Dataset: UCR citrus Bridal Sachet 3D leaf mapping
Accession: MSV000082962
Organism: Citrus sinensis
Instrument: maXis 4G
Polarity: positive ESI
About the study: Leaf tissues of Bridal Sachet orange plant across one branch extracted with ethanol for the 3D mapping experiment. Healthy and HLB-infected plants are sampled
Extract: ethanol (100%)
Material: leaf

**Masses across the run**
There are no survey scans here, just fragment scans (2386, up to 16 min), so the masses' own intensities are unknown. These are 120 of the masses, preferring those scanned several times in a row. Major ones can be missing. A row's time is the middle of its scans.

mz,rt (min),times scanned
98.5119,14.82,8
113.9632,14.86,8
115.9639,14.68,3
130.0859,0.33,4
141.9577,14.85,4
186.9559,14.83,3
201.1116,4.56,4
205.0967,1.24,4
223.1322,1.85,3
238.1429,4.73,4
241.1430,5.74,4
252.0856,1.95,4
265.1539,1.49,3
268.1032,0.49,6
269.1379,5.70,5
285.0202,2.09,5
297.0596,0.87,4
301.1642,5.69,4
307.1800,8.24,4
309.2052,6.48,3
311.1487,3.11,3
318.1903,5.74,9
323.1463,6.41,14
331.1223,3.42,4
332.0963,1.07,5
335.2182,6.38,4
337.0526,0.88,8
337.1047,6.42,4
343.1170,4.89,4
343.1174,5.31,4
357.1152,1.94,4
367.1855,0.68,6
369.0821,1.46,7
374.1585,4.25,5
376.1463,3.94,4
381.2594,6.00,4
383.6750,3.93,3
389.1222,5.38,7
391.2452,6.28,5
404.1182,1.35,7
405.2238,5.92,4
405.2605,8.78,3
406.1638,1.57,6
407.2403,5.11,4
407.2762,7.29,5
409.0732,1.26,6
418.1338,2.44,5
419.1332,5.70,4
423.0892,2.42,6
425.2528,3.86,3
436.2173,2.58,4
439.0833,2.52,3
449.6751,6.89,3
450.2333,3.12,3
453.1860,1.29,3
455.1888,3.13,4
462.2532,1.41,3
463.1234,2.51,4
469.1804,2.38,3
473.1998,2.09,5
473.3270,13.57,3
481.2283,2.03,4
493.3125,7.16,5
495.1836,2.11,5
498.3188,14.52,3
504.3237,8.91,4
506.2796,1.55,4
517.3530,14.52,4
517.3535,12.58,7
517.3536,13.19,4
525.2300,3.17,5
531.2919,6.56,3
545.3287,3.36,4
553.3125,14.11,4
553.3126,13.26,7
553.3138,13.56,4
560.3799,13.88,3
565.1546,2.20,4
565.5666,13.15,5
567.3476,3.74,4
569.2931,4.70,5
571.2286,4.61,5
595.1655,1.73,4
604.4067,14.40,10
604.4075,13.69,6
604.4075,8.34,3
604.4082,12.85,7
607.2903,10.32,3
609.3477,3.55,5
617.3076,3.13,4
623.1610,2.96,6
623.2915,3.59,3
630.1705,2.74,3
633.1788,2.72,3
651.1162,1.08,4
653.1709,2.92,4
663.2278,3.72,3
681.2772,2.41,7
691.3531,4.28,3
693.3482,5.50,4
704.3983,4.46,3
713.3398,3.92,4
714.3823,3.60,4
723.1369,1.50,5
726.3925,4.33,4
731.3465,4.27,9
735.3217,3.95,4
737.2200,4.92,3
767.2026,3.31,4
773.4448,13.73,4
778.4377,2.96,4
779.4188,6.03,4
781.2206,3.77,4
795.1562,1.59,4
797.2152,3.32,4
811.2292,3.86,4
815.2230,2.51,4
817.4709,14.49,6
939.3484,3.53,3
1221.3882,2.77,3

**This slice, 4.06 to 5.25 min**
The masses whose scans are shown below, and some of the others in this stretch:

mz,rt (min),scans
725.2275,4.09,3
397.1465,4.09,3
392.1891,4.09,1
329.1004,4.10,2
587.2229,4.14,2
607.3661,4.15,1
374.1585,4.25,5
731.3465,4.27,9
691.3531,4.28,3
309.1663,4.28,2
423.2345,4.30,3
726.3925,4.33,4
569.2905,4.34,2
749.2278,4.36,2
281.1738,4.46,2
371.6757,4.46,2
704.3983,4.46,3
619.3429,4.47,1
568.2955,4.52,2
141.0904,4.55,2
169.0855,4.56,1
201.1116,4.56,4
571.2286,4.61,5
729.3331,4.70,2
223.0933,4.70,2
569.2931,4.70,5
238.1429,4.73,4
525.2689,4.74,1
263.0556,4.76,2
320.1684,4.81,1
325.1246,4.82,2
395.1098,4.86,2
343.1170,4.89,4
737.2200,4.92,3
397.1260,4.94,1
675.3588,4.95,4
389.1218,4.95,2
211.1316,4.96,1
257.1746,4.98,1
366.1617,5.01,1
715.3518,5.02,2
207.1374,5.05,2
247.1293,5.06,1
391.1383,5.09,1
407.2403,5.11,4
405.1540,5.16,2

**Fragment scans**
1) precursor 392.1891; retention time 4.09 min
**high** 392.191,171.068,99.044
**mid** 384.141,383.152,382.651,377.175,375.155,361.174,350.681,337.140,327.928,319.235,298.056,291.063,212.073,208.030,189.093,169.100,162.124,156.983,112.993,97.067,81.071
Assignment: By mass alone: 81.071 C6H9+. Candidate ion formulas, none certain: C21H30NO4S+, score 0.18.

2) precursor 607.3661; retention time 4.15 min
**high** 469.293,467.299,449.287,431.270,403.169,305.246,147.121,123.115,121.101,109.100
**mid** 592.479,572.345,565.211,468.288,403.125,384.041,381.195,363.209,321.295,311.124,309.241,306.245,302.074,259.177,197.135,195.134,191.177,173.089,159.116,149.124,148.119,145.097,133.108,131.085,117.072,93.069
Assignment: By mass alone: 131.085 C10H11+, 121.101 C9H13+.

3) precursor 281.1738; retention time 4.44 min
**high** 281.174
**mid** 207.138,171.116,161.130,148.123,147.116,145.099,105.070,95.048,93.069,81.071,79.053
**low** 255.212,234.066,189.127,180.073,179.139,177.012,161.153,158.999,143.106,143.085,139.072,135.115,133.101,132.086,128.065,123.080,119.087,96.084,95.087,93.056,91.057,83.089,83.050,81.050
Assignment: The ion is C16H25O4+. Confidence 0.95.
Peak formulas, by exact mass: m/z 79.053 C6H7+; m/z 81.071 C6H9+; m/z 83.050 C5H7O+; m/z 93.069 C7H9+; m/z 95.048 C6H7O+; m/z 105.070 C8H9+; m/z 123.080 C8H11O+; m/z 133.101 C10H13+; m/z 135.115 C10H15+; m/z 143.085 C11H11+; m/z 143.106 C8H15O2+; m/z 145.099 C11H13+; m/z 147.116 C11H15+; m/z 161.153 C9H21O2+; m/z 171.116 C13H15+; m/z 189.127 C13H17O+ (loss of C3H8O3); m/z 207.138 C13H19O2+ (loss of C3H6O2); m/z 281.174 C16H25O4+ (precursor)

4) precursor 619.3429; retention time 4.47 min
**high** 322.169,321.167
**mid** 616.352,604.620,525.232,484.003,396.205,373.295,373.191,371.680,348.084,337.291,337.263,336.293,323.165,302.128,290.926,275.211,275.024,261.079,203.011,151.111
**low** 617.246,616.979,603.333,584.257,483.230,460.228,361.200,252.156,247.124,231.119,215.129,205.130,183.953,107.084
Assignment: Tentative composition C32H52NaO10+. Another ion of the same compound would help confirm this. Confidence 0.65.
Peak formulas, by exact mass: m/z 151.111 C10H15O+; m/z 231.119 C9H20NaO5+; m/z 261.079 C7H17O10+; m/z 323.165 C21H23O3+; m/z 373.295 C21H41O5+

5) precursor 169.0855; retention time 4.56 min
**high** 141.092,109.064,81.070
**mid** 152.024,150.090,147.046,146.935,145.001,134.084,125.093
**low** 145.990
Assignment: The ion is C9H13O3+. Confidence 1.00.
Peak formulas, by exact mass: m/z 81.070 C6H9+ (loss of C3H4O3); m/z 109.064 C7H9O+ (loss of C2H4O2); m/z 141.092 C8H13O2+ (loss of CO)

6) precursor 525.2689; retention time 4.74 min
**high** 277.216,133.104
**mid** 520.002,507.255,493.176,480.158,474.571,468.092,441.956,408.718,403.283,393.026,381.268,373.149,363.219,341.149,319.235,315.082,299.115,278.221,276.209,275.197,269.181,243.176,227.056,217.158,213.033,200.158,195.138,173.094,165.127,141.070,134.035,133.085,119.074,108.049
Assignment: Tentative composition C27H41O10+. This spectrum alone may not be enough to confirm it. Confidence 0.55.
Peak formulas, by exact mass: m/z 133.085 C6H13O3+; m/z 141.070 C11H9+; m/z 165.127 C11H17O+; m/z 173.094 C12H13O+; m/z 195.138 C12H19O2+; m/z 217.158 C15H21O+; m/z 227.056 C10H11O6+; m/z 275.197 C18H27O2+; m/z 277.216 C18H29O2+; m/z 373.149 C17H25O9+; m/z 403.283 C25H39O4+; m/z 507.255 C27H39O9+ (loss of H2O)

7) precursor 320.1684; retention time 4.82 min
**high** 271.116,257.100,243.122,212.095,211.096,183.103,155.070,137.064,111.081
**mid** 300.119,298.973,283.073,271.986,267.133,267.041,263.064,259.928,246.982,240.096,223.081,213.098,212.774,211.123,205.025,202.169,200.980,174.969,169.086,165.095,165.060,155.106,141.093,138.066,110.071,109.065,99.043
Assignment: C14H26NO7+; most likely C14H22O7 as [M+NH4]+. No structure assigned. A better scan would help confirm this. Confidence 0.91.
Peak formulas, by exact mass: m/z 99.043 C5H7O2+; m/z 109.065 C7H9O+; m/z 111.081 C7H11O+; m/z 155.070 C8H11O3+; m/z 155.106 C9H15O2+; m/z 169.086 C9H13O3+; m/z 183.103 C10H15O3+; m/z 211.096 C11H15O4+; m/z 223.081 C8H15O7+ (loss of C6H11N); m/z 243.122 C12H19O5+ (loss of C2H7NO2); m/z 257.100 C12H17O6+; m/z 271.116 C13H19O6+

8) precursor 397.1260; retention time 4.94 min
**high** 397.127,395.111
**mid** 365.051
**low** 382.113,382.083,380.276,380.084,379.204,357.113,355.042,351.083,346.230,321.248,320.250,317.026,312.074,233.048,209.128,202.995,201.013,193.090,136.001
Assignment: Tentative composition C20H22NaO7+.

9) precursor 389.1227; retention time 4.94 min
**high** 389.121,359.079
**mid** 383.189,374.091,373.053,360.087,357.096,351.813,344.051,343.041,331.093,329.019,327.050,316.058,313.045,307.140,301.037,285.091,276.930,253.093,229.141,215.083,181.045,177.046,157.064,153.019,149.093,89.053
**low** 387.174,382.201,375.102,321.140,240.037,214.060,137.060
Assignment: Tentative composition C20H21O8+. A better scan would help confirm this.

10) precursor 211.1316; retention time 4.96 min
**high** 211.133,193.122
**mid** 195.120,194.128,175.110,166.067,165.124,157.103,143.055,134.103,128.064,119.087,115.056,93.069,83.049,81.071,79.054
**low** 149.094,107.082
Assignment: Tentative composition C12H19O3+. Confidence 0.73.
Peak formulas, by exact mass: m/z 79.054 C6H7+; m/z 83.049 C5H7O+; m/z 93.069 C7H9+; m/z 149.094 C10H13O+ (loss of C2H6O2); m/z 175.110 C12H15O+ (loss of 2 H2O); m/z 193.122 C12H17O2+ (loss of H2O); m/z 211.133 C12H19O3+ (precursor)

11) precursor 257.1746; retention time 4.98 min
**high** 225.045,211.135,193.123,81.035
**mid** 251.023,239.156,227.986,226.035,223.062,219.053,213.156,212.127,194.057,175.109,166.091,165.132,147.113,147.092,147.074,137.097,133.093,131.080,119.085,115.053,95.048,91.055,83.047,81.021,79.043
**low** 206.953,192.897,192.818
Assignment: Tentative composition C14H25O4+. A better scan would help confirm this.

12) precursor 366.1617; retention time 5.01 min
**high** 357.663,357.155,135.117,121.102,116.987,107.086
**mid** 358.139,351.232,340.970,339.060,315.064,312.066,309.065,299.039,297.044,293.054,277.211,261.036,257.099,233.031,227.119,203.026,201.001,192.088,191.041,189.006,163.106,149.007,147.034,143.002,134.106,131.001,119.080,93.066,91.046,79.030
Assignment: By mass alone: 163.106 C6H15N2O3+, 135.117 C10H15+, 121.102 C9H13+, 119.080 C4H11N2O2+, 107.086 C8H11+.

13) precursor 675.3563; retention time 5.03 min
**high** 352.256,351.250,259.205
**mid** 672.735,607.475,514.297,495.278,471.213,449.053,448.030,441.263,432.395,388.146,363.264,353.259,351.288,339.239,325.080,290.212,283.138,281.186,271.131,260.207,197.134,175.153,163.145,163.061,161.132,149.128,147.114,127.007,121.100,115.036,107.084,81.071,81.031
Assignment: Tentative composition C33H55O14+. A better scan would help confirm this. Confidence 0.75.
Peak formulas, by exact mass: m/z 81.071 C6H9+; m/z 107.084 C8H11+; m/z 121.100 C9H13+; m/z 161.132 C12H17+; m/z 259.205 C18H27O+; m/z 271.131 C17H19O3+; m/z 283.138 C11H23O8+; m/z 339.239 C16H35O7+; m/z 351.250 C21H35O4+; m/z 351.288 C22H39O3+; m/z 363.264 C26H35O+; m/z 495.278 C23H43O11+

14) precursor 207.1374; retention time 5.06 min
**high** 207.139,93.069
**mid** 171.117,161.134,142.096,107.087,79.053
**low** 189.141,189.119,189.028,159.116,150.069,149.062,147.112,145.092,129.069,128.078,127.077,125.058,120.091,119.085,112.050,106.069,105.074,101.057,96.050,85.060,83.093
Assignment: C13H19O2+; most likely C13H18O2 as [M+H]+. No structure assigned. Confidence 0.80.
Peak formulas, by exact mass: m/z 79.053 C6H7+; m/z 93.069 C7H9+; m/z 119.085 C9H11+ (loss of C4H8O2); m/z 125.058 C7H9O2+ (loss of C6H10); m/z 129.069 C10H9+; m/z 159.116 C12H15+ (loss of CH4O2); m/z 171.117 C13H15+ (loss of 2 H2O); m/z 207.139 C13H19O2+ (precursor)
Candidates for C13H18O2 [M+H]+, with the chance of each: Arteannuin a, CC1=CCC2C(C)CCC3C(=O)OC1C32, p=0.20; spiro[oxolane-5,3'-tricyclo[5.2.1.02,6]decane]-2-one, O=C1CCC2(CCC3C4CCC(C4)C32)O1, p=0.04; C=C1CC2(OC1=O)C1CCC(C1)C2(C)C, p=0.03; not listed, p=0.73

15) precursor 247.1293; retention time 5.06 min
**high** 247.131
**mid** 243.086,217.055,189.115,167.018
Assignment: The ion is C13H20NaO3+. Another ion of the same compound would help confirm this.

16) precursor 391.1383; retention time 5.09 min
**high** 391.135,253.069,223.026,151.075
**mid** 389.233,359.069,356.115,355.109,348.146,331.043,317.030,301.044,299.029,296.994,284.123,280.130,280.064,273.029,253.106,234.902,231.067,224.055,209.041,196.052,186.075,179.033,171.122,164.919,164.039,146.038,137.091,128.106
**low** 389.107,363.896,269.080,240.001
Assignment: Tentative composition C20H23O8+. A better scan would help confirm this. Confidence 0.86.
Peak formulas, by exact mass: m/z 151.075 C9H11O2+; m/z 179.033 C9H7O4+; m/z 253.069 C12H13O6+; m/z 253.106 C13H17O5+; m/z 269.080 C16H13O4+; m/z 391.135 C20H23O8+ (precursor)

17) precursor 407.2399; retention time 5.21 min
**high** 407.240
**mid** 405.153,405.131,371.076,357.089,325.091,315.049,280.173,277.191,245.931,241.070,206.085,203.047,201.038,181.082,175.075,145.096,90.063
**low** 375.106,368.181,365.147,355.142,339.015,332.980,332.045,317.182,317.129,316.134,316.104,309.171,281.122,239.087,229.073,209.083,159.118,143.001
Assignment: By mass alone: 145.096 C6H13N2O2+.

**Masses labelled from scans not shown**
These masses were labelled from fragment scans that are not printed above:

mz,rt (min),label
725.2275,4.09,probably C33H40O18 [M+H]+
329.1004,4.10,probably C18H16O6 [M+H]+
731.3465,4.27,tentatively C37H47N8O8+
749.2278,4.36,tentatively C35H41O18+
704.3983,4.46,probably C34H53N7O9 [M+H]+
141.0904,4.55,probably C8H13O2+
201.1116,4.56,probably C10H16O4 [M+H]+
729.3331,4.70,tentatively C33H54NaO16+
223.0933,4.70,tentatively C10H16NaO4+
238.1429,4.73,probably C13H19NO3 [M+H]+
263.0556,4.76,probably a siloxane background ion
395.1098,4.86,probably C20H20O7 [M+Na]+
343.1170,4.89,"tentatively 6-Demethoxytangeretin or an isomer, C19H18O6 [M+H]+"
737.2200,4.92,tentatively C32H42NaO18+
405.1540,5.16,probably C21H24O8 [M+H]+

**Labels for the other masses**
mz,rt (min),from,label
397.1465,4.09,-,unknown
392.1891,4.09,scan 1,unknown
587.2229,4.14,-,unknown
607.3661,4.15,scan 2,unknown
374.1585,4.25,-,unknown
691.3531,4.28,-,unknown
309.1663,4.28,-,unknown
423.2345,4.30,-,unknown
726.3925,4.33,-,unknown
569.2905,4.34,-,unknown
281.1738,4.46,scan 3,C16H25O4+
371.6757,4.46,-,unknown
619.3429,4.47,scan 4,tentatively C32H52NaO10+
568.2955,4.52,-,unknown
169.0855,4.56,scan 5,C9H13O3+
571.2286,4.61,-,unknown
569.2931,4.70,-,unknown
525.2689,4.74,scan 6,tentatively C27H41O10+
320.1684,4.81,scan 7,probably C14H22O7 [M+NH4]+
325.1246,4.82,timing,probably [M+Na]+ of the molecule that gives 320.1684 (C14H22O7)
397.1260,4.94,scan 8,tentatively C20H22NaO7+
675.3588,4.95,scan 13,tentatively C33H55O14+
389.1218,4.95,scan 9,tentatively C20H21O8+
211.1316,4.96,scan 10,tentatively C12H19O3+
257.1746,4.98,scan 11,tentatively C14H25O4+
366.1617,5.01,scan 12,unknown
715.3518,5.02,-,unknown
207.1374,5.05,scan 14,probably C13H18O2 [M+H]+
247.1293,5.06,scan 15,probably C13H20NaO3+
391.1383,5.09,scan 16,tentatively C20H23O8+
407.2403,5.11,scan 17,unknown

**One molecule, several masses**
- At 4.81 min, 2 masses probably come from one molecule, C14H22O7: 320.1684 [M+NH4]+ and 325.1246 [M+Na]+.